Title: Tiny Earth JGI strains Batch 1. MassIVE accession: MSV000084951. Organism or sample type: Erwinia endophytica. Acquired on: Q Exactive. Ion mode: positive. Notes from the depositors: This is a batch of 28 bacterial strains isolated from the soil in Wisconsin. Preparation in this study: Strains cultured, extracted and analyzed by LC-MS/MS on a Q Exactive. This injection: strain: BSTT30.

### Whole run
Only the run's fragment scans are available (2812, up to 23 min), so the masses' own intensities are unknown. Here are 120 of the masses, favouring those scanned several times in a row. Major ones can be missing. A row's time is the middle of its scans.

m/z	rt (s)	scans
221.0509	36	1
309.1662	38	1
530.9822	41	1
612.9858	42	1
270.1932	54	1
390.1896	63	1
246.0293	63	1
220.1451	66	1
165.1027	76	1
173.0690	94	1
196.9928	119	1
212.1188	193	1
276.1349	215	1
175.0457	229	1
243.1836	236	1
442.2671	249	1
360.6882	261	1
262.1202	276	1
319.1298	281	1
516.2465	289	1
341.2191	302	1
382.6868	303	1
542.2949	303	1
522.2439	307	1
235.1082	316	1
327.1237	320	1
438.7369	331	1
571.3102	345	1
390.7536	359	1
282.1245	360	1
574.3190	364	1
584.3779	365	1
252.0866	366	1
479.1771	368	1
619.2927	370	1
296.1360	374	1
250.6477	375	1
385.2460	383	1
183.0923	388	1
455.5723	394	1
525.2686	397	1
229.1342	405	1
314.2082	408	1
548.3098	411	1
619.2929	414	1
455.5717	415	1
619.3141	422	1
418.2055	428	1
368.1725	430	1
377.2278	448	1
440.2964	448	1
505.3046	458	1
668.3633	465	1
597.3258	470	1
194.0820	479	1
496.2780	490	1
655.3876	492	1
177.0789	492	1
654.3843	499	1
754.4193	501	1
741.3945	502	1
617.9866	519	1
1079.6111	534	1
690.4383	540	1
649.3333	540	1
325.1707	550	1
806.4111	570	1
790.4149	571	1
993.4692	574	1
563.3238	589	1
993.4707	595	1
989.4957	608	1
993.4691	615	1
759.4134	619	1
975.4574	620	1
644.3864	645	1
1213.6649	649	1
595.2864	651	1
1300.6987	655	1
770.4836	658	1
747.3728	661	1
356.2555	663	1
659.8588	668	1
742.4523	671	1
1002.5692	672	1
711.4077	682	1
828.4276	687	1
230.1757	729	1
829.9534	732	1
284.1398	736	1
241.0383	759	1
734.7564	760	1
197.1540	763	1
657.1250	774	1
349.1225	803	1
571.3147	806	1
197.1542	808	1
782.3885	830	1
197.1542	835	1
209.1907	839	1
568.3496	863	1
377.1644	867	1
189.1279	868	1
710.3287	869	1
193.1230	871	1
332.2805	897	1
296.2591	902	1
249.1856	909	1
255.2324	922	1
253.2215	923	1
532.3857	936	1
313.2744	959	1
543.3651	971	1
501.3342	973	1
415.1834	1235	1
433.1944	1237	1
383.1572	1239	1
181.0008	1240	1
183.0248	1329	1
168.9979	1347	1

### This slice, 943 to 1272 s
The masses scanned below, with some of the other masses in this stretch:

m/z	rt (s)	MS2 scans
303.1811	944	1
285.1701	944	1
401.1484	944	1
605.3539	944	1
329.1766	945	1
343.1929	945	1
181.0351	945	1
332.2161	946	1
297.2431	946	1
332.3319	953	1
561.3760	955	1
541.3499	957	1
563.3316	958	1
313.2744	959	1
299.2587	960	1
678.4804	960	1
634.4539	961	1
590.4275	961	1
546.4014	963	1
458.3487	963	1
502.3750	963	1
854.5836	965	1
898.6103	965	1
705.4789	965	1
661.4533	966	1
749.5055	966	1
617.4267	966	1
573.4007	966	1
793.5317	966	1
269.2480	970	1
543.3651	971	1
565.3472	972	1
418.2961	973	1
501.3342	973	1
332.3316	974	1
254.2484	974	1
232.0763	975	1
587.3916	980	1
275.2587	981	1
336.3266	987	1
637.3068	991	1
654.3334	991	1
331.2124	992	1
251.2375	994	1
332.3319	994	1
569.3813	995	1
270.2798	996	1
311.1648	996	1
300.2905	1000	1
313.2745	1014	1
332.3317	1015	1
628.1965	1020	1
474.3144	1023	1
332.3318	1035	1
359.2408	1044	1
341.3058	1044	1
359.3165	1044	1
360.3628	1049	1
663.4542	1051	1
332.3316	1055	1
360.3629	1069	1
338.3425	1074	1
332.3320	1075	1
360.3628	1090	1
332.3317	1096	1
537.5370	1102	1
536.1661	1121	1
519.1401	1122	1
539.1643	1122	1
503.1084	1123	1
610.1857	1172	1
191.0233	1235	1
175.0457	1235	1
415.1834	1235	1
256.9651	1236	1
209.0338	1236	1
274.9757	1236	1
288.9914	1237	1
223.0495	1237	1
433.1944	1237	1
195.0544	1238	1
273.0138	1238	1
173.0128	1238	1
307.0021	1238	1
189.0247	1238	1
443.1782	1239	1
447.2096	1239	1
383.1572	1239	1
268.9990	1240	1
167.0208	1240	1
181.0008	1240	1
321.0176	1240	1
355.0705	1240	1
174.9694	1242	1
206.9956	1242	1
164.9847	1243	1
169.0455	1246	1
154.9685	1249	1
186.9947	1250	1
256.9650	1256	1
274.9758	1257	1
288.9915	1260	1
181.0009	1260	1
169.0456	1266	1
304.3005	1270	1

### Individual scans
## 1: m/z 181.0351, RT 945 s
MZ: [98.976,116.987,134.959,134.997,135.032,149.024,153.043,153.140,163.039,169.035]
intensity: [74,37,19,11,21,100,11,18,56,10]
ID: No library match. No formula scored well.

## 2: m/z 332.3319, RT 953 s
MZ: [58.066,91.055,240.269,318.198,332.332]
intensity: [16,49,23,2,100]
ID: [M]+ of C23H42N: Benzyl-dimethyl-tetradecylammonium, CCCCCCCCCCCCCC[N+](C)(C)Cc1ccccc1, or an isomer much like it. Class: Benzene and substituted derivatives.
Peak formulas, by exact mass: m/z 332.332 C23H42N+ precursor | m/z 240.269 C16H34N+ | m/z 91.055 C7H7+ | m/z 58.066 C3H8N+

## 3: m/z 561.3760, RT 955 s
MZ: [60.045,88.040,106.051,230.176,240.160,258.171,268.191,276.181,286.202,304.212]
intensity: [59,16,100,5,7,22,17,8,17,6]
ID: Ion C28H53N2O9+, likely [M+H]+ of C28H52N2O9; structure open.
Structure candidates for C28H52N2O9 [M+H]+, most likely first: CCCCCCCCCC(O)CC(=O)NC(CO)C(=O)OC(CCCCCCC)CC(=O)NC(CO)C(=O)O (in silico), p=17% | none of these, p=83%
Peak formulas, by exact mass: m/z 286.202 C15H28NO4+ | m/z 276.181 C13H26NO5+ | m/z 268.191 C15H26NO3+ | m/z 258.171 C13H24NO4+ | m/z 240.160 C13H22NO3+ | m/z 230.176 C12H24NO3+ | m/z 106.051 C3H8NO3+ | m/z 88.040 C3H6NO2+ | m/z 60.045 C2H6NO+

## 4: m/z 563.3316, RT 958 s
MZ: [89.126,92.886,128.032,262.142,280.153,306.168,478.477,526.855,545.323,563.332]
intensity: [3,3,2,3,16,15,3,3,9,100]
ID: Ion C28H48N2NaO8+, likely [M+Na]+ of C28H48N2O8; structure open. Another ion of the same compound would help confirm this.
Peak formulas, by exact mass: m/z 563.332 C28H48N2NaO8+ precursor | m/z 545.323 C28H46N2NaO7+ | m/z 306.168 C15H25NNaO4+ | m/z 280.153 C13H23NNaO4+ | m/z 262.142 C13H21NNaO3+ | m/z 128.032 C3H7NNaO3+

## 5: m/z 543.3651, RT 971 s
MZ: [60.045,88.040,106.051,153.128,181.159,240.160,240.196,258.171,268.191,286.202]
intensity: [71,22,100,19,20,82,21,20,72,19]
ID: Ion C28H51N2O8+, likely [M+H]+ of C28H50N2O8; structure open.
Structure candidates for C28H50N2O8 [M+H]+, most likely first: Serratamolide C, CCCCCCCCCC1CC(=O)NC(CO)C(=O)OC(CCCCCCC)CC(=O)NC(CO)C(=O)O1, p=47% | none of these, p=53%
Peak formulas, by exact mass: m/z 286.202 C15H28NO4+ | m/z 268.191 C15H26NO3+ | m/z 258.171 C13H24NO4+ | m/z 240.196 C14H26NO2+ | m/z 240.160 C13H22NO3+ | m/z 181.159 C12H21O+ | m/z 153.128 C10H17O+ | m/z 106.051 C3H8NO3+ | m/z 88.040 C3H6NO2+ | m/z 60.045 C2H6NO+

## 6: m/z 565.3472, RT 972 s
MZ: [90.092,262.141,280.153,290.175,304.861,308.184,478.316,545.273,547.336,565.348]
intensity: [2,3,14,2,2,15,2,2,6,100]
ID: Appears at about the same time as scan 5, and the two masses fit one molecule, C28H50N2O8, as [M+H]+ there and [M+Na]+ here. So this ion is probably C28H50N2NaO8+.
Structure candidates for C28H50N2O8 [M+Na]+, most likely first: Serratamolide C, CCCCCCCCCC1CC(=O)NC(CO)C(=O)OC(CCCCCCC)CC(=O)NC(CO)C(=O)O1, p=28% | none of these, p=72%
Peak formulas, by exact mass: m/z 565.348 C28H50N2NaO8+ precursor | m/z 547.336 C28H48N2NaO7+ | m/z 478.316 C25H45NNaO6+ | m/z 308.184 C15H27NNaO4+ | m/z 290.175 C15H25NNaO3+ | m/z 280.153 C13H23NNaO4+ | m/z 90.092 C4H12NO+

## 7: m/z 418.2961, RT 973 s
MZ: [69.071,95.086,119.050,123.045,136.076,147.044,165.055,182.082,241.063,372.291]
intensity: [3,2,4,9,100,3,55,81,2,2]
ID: Ion C25H40NO4+, likely [M+H]+ of C25H39NO4; structure open. Class: Carboxylic acids and derivatives.
Peak formulas, by exact mass: m/z 182.082 C9H12NO3+ | m/z 165.055 C9H9O3+ | m/z 136.076 C8H10NO+ | m/z 123.045 C7H7O2+

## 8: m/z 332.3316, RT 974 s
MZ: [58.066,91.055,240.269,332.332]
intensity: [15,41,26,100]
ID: [M]+ of C23H42N: Benzyl-dimethyl-tetradecylammonium, CCCCCCCCCCCCCC[N+](C)(C)Cc1ccccc1, or an isomer much like it. Class: Benzene and substituted derivatives.
Peak formulas, by exact mass: m/z 332.332 C23H42N+ precursor | m/z 240.269 C16H34N+ | m/z 91.055 C7H7+ | m/z 58.066 C3H8N+

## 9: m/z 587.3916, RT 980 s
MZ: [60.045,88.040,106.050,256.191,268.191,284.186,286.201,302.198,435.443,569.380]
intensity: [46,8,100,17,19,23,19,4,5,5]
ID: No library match. No formula scored well. By mass alone: 106.050 C3H8NO3+, 88.040 C3H6NO2+.

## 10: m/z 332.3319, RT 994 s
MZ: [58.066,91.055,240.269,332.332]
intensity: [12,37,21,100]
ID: [M]+ of C23H42N: Benzyl-dimethyl-tetradecylammonium, CCCCCCCCCCCCCC[N+](C)(C)Cc1ccccc1, or an isomer much like it. Class: Benzene and substituted derivatives.
Peak formulas, by exact mass: m/z 332.332 C23H42N+ precursor | m/z 240.269 C16H34N+ | m/z 91.055 C7H7+ | m/z 58.066 C3H8N+

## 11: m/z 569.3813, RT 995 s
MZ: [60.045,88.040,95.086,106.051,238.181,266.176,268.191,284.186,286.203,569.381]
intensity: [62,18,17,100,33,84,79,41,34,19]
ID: Ion formula probably C30H53N2O8+.
Peak formulas, by exact mass: m/z 569.381 C30H53N2O8+ precursor | m/z 286.203 C15H28NO4+ | m/z 284.186 C15H26NO4+ | m/z 268.191 C15H26NO3+ | m/z 266.176 C15H24NO3+ | m/z 238.181 C14H24NO2+ | m/z 106.051 C3H8NO3+ | m/z 95.086 C7H11+ | m/z 88.040 C3H6NO2+ | m/z 60.045 C2H6NO+

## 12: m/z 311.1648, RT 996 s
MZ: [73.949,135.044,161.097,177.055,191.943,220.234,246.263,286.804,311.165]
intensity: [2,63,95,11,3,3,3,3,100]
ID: Ion formula C20H23O3+; adduct and structure open. Class: Linear 1,3-diarylpropanoids.
Peak formulas, by exact mass: m/z 311.165 C20H23O3+ precursor | m/z 177.055 C10H9O3+ | m/z 161.097 C11H13O+ | m/z 135.044 C8H7O2+

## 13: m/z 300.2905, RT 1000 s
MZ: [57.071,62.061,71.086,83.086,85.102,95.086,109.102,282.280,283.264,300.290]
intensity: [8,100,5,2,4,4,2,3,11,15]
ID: Palmitoylethanolamide, C18H37NO2, [M+H]+, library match (level 2). SMILES CCCCCCCCCCCCCCCC(=O)NCCO Chain isomers are possible. (Organic acids and derivatives / Carboximidic acids and derivatives).
Peak formulas, by exact mass: m/z 300.290 C18H38NO2+ precursor | m/z 283.264 C18H35O2+ | m/z 282.280 C18H36NO+ | m/z 109.102 C8H13+ | m/z 95.086 C7H11+ | m/z 85.102 C6H13+ | m/z 83.086 C6H11+ | m/z 71.086 C5H11+ | m/z 62.061 C2H8NO+ | m/z 57.071 C4H9+

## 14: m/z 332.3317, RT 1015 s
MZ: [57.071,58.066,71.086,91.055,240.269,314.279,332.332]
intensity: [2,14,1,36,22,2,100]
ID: [M]+ of C23H42N: Benzyl-dimethyl-tetradecylammonium, CCCCCCCCCCCCCC[N+](C)(C)Cc1ccccc1, or an isomer much like it. Class: Benzene and substituted derivatives.
Peak formulas, by exact mass: m/z 332.332 C23H42N+ precursor | m/z 240.269 C16H34N+ | m/z 91.055 C7H7+ | m/z 58.066 C3H8N+ | m/z 57.071 C4H9+

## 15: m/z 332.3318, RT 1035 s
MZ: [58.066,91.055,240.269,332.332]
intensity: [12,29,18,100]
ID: [M]+ of C23H42N: Benzyl-dimethyl-tetradecylammonium, CCCCCCCCCCCCCC[N+](C)(C)Cc1ccccc1, or an isomer much like it. Class: Benzene and substituted derivatives.
Peak formulas, by exact mass: m/z 332.332 C23H42N+ precursor | m/z 240.269 C16H34N+ | m/z 91.055 C7H7+ | m/z 58.066 C3H8N+

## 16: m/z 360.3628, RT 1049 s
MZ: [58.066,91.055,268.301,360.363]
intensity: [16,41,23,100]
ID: [M]+ of C25H46N: Cetalkonium, CCCCCCCCCCCCCCCC[N+](C)(C)Cc1ccccc1, or an isomer much like it. Class: Benzene and substituted derivatives.
Peak formulas, by exact mass: m/z 360.363 C25H46N+ precursor | m/z 268.301 C18H38N+ | m/z 91.055 C7H7+ | m/z 58.066 C3H8N+

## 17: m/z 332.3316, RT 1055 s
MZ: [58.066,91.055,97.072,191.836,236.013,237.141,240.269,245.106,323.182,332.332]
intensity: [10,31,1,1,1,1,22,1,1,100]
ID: [M]+ of C23H42N: Benzyl-dimethyl-tetradecylammonium, CCCCCCCCCCCCCC[N+](C)(C)Cc1ccccc1, or an isomer much like it. Class: Benzene and substituted derivatives.
Peak formulas, by exact mass: m/z 332.332 C23H42N+ precursor | m/z 240.269 C16H34N+ | m/z 91.055 C7H7+ | m/z 58.066 C3H8N+

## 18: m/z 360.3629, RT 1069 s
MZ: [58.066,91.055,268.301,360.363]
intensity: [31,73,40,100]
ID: [M]+ of C25H46N: Cetalkonium, CCCCCCCCCCCCCCCC[N+](C)(C)Cc1ccccc1, or an isomer much like it. Class: Benzene and substituted derivatives.
Peak formulas, by exact mass: m/z 360.363 C25H46N+ precursor | m/z 268.301 C18H38N+ | m/z 91.055 C7H7+ | m/z 58.066 C3H8N+

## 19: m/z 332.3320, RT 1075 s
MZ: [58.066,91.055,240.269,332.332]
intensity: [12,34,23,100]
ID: [M]+ of C23H42N: Benzyl-dimethyl-tetradecylammonium, CCCCCCCCCCCCCC[N+](C)(C)Cc1ccccc1, or an isomer much like it. Class: Benzene and substituted derivatives.
Peak formulas, by exact mass: m/z 332.332 C23H42N+ precursor | m/z 240.269 C16H34N+ | m/z 91.055 C7H7+ | m/z 58.066 C3H8N+

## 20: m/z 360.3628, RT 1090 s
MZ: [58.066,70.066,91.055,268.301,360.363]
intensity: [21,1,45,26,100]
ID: [M]+ of C25H46N: Cetalkonium, CCCCCCCCCCCCCCCC[N+](C)(C)Cc1ccccc1, or an isomer much like it. Class: Benzene and substituted derivatives.
Peak formulas, by exact mass: m/z 360.363 C25H46N+ precursor | m/z 268.301 C18H38N+ | m/z 91.055 C7H7+ | m/z 58.066 C3H8N+

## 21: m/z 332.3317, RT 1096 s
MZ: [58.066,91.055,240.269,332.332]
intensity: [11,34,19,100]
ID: [M]+ of C23H42N: Benzyl-dimethyl-tetradecylammonium, CCCCCCCCCCCCCC[N+](C)(C)Cc1ccccc1, or an isomer much like it. Class: Benzene and substituted derivatives.
Peak formulas, by exact mass: m/z 332.332 C23H42N+ precursor | m/z 240.269 C16H34N+ | m/z 91.055 C7H7+ | m/z 58.066 C3H8N+

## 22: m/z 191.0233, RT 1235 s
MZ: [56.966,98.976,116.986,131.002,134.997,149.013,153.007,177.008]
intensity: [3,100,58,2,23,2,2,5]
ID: Reads as calcium adduct ion (CaC5H11O5+).

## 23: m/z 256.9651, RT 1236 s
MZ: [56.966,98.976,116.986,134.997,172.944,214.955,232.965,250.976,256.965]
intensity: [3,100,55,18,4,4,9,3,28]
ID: Likely inorganic or metal-containing ion.

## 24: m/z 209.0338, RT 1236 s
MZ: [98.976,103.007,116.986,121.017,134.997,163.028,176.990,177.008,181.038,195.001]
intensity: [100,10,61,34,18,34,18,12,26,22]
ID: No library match. No formula scored well. Precursor loses CO to 181.038, CH4O to 177.008, CH2O2 to 163.028.

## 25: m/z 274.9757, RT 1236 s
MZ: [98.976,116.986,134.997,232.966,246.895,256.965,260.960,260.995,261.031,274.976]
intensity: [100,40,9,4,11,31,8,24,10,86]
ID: Likely inorganic or metal-containing ion.

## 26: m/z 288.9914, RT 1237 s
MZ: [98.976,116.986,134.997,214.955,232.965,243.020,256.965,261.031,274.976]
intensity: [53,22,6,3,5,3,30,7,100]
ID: Likely inorganic or metal-containing ion.

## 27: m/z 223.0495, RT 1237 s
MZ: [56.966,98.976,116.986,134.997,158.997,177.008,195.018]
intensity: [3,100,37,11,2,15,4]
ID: Reads as calcium adduct ion (CaC6H15O6+).

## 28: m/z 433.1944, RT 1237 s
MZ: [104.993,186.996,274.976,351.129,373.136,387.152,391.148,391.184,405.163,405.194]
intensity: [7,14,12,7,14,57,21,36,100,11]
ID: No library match. No formula scored well. Precursor loses C2H4 to 405.163, C2H2O to 391.184, C3H6 to 391.148, C2H6O to 387.152.

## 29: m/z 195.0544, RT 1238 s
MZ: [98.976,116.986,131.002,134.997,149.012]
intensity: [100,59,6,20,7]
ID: Reads as calcium adduct ion (CaC5H15O5+).

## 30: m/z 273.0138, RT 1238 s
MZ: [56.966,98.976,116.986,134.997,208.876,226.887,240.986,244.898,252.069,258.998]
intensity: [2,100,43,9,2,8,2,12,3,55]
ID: Likely inorganic or metal-containing ion.

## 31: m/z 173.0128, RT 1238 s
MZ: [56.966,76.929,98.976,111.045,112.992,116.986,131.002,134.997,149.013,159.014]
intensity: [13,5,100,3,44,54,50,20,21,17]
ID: Reads as calcium adduct ion (CaC5H9O4+).

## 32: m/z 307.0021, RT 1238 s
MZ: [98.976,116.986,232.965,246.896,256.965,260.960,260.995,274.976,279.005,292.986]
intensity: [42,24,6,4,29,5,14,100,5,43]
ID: Likely inorganic or metal-containing ion.

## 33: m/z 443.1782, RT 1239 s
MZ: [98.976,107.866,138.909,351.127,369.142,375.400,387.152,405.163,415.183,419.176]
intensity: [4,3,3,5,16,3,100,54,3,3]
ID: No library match. Candidate ion formulas, none certain: C18H27N4O9+, score 0.24.

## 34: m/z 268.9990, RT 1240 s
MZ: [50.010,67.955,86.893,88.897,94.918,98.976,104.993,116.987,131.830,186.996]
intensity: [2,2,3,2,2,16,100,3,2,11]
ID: Reads as salt cluster ion (C6H9O6Na4+).

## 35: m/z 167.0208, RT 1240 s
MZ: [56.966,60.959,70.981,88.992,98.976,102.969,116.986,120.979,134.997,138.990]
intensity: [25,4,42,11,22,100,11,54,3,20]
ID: Likely inorganic or metal-containing ion.

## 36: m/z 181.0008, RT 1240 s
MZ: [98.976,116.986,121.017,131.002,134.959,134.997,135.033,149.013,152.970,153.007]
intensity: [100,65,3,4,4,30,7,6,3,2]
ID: Likely inorganic or metal-containing ion.

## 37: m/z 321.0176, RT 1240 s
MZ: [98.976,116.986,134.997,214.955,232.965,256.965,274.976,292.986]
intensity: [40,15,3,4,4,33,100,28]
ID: Likely inorganic or metal-containing ion.

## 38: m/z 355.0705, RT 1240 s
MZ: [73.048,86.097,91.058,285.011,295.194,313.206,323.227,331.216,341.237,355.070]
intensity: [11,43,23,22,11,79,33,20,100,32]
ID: Likely siloxane background ion. A better scan would help confirm this.

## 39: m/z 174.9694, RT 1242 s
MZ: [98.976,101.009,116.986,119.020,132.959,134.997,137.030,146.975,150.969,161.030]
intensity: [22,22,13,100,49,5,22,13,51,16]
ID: Reads as iron adduct ion (FeC4H7O4+).

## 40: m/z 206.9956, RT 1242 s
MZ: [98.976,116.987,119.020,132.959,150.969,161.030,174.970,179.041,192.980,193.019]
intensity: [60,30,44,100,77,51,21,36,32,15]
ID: Likely inorganic or metal-containing ion.

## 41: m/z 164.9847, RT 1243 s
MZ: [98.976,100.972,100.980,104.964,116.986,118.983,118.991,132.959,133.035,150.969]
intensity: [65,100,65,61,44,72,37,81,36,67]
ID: Likely inorganic or metal-containing ion.

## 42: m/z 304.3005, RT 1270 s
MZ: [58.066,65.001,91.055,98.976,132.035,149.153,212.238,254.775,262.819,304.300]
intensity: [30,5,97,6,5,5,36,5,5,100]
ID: [M]+ of C21H38N: Benzododecinium, CCCCCCCCCCCC[N+](C)(C)Cc1ccccc1, or an isomer much like it. Class: Benzene and substituted derivatives.
Structure candidates for C21H38N [M]+, most likely first: Benzododecinium, CCCCCCCCCCCC[N+](C)(C)Cc1ccccc1, p=48% | none of these, p=52%
Peak formulas, by exact mass: m/z 304.300 C21H38N+ precursor | m/z 212.238 C14H30N+ | m/z 91.055 C7H7+ | m/z 58.066 C3H8N+

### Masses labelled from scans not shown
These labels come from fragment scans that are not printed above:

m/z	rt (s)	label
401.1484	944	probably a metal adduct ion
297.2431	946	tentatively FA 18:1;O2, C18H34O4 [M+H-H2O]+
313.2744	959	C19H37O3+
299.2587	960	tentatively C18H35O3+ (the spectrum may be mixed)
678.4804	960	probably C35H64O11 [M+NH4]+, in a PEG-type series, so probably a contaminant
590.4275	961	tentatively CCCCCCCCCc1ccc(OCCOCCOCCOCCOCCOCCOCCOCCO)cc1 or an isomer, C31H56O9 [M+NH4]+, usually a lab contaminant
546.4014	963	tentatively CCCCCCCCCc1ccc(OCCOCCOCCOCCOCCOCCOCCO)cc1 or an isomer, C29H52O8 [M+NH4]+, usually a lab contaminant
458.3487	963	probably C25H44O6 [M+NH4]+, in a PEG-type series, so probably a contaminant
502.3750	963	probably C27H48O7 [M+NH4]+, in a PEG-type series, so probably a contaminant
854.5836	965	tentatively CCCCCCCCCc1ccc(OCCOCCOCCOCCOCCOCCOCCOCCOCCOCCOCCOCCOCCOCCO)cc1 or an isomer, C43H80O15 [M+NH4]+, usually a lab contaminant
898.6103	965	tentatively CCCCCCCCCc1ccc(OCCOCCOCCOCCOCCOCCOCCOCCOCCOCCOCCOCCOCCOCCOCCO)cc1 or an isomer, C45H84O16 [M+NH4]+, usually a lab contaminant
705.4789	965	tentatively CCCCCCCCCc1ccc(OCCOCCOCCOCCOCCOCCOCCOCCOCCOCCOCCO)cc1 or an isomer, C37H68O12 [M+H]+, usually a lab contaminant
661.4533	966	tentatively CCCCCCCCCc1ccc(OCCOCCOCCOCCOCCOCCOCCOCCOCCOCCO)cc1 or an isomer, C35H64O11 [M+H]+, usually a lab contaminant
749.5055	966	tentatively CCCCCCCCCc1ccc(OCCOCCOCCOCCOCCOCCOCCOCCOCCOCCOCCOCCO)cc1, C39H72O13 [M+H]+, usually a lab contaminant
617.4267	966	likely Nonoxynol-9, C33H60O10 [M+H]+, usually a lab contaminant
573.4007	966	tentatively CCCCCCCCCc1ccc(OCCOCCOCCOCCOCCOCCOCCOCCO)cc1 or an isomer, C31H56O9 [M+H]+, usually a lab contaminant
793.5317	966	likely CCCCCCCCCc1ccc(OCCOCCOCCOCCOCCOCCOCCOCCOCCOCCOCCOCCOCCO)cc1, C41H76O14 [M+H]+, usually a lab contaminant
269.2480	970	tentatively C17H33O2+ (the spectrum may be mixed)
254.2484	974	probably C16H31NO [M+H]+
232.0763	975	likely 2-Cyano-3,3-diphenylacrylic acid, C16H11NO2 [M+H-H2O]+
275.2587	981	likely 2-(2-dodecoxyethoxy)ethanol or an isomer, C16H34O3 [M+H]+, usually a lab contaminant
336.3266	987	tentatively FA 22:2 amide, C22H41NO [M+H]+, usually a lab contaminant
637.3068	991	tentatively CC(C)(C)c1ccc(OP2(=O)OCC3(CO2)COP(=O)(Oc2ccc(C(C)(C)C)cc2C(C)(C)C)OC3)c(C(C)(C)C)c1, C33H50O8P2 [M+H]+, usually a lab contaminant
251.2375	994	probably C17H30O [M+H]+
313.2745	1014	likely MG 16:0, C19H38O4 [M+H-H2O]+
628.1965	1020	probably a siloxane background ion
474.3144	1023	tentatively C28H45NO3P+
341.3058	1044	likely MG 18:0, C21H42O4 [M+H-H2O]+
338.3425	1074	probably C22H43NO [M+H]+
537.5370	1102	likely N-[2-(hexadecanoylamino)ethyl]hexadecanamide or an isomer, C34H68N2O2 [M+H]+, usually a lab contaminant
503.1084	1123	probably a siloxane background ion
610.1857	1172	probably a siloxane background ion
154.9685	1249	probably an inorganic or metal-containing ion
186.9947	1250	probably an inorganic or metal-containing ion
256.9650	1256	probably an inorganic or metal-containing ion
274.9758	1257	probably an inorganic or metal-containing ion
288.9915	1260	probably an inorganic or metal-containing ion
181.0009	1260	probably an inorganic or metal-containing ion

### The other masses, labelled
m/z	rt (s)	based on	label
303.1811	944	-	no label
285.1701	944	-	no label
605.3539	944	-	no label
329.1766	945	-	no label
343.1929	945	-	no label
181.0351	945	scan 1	no label
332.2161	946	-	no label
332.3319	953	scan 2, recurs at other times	Benzyl-dimethyl-tetradecylammonium or an isomer, C23H42N [M]+, usually a lab contaminant (perhaps background, or a peak's tail)
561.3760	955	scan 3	probably C28H52N2O9 [M+H]+
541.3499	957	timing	probably [M+H]+ of the molecule that gives 563.3316 (C28H48N2O8)
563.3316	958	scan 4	probably C28H48N2O8 [M+Na]+
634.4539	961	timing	probably [M+NH4]+ of the molecule that gives 617.4267 (likely Nonoxynol-9), usually a lab contaminant
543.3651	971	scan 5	probably C28H50N2O8 [M+H]+
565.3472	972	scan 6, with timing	probably [M+Na]+ of the molecule that gives 543.3651 (C28H50N2O8)
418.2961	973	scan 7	probably C25H39NO4 [M+H]+
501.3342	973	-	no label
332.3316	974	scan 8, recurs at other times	Benzyl-dimethyl-tetradecylammonium or an isomer, C23H42N [M]+, usually a lab contaminant (perhaps background, or a peak's tail)
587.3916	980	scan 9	no label
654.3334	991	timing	probably [M+NH4]+ of the molecule that gives 637.3068 (C33H50O8P2), usually a lab contaminant
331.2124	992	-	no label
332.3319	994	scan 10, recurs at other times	Benzyl-dimethyl-tetradecylammonium or an isomer, C23H42N [M]+, usually a lab contaminant (perhaps background, or a peak's tail)
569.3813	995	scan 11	tentatively C30H53N2O8+
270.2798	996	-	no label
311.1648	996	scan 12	C20H23O3+
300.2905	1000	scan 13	putatively Palmitoylethanolamide or an isomer, C18H37NO2 [M+H]+
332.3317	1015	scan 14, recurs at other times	Benzyl-dimethyl-tetradecylammonium or an isomer, C23H42N [M]+, usually a lab contaminant (perhaps background, or a peak's tail)
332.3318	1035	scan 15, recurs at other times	Benzyl-dimethyl-tetradecylammonium or an isomer, C23H42N [M]+, usually a lab contaminant (perhaps background, or a peak's tail)
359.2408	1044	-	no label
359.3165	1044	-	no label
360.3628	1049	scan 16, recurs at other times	Cetalkonium or an isomer, C25H46N [M]+, usually a lab contaminant (perhaps background, or a peak's tail)
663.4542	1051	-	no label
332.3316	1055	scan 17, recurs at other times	Benzyl-dimethyl-tetradecylammonium or an isomer, C23H42N [M]+, usually a lab contaminant (perhaps background, or a peak's tail)
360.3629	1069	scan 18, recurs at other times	Cetalkonium or an isomer, C25H46N [M]+, usually a lab contaminant (perhaps background, or a peak's tail)
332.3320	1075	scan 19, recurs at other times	Benzyl-dimethyl-tetradecylammonium or an isomer, C23H42N [M]+, usually a lab contaminant (perhaps background, or a peak's tail)
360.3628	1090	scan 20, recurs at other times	Cetalkonium or an isomer, C25H46N [M]+, usually a lab contaminant (perhaps background, or a peak's tail)
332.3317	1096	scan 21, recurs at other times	Benzyl-dimethyl-tetradecylammonium or an isomer, C23H42N [M]+, usually a lab contaminant (perhaps background, or a peak's tail)
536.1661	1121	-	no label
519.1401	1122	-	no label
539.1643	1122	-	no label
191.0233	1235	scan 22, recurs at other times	probably a calcium adduct ion (perhaps background, or a peak's tail)
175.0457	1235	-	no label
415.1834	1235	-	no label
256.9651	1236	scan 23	probably an inorganic or metal-containing ion
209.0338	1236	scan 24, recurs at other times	no label (perhaps background, or a peak's tail)
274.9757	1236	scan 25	probably an inorganic or metal-containing ion
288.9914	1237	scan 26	probably an inorganic or metal-containing ion
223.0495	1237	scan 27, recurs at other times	probably a calcium adduct ion (perhaps background, or a peak's tail)
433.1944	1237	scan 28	no label
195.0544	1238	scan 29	probably a calcium adduct ion
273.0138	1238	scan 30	probably an inorganic or metal-containing ion
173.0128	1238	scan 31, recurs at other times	probably a calcium adduct ion (perhaps background, or a peak's tail)
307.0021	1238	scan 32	probably an inorganic or metal-containing ion
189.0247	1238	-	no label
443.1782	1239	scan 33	no label
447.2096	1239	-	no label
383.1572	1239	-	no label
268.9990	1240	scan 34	probably a salt cluster ion
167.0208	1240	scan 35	probably an inorganic or metal-containing ion
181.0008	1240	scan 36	probably an inorganic or metal-containing ion
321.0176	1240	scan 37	probably an inorganic or metal-containing ion
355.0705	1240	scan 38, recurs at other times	probably a siloxane background ion (perhaps background, or a peak's tail)
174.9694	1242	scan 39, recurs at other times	probably an iron adduct ion (perhaps background, or a peak's tail)
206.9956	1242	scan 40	probably an inorganic or metal-containing ion
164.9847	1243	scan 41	probably an inorganic or metal-containing ion
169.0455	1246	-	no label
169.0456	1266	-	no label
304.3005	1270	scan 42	Benzododecinium or an isomer, C21H38N [M]+, usually a lab contaminant

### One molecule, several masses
- At 958 s, 2 masses probably come from one molecule, C28H48N2O8: 563.3316 [M+Na]+ and 541.3499 [M+H]+.
- At 966 s, 2 masses probably come from one molecule, likely Nonoxynol-9 (C33H60O10), usually a lab contaminant: 617.4267 [M+H]+ and 634.4539 [M+NH4]+.
- At 971 s, 2 masses probably come from one molecule, C28H50N2O8: 543.3651 [M+H]+ and 565.3472 [M+Na]+.
- At 991 s, 2 masses probably come from one molecule, tentatively CC(C)(C)c1ccc(OP2(=O)OCC3(CO2)COP(=O)(Oc2ccc(C(C)(C)C)cc2C(C)(C)C)OC3)c(C(C)(C)C)c1 (C33H50O8P2), usually a lab contaminant: 637.3068 [M+H]+ and 654.3334 [M+NH4]+.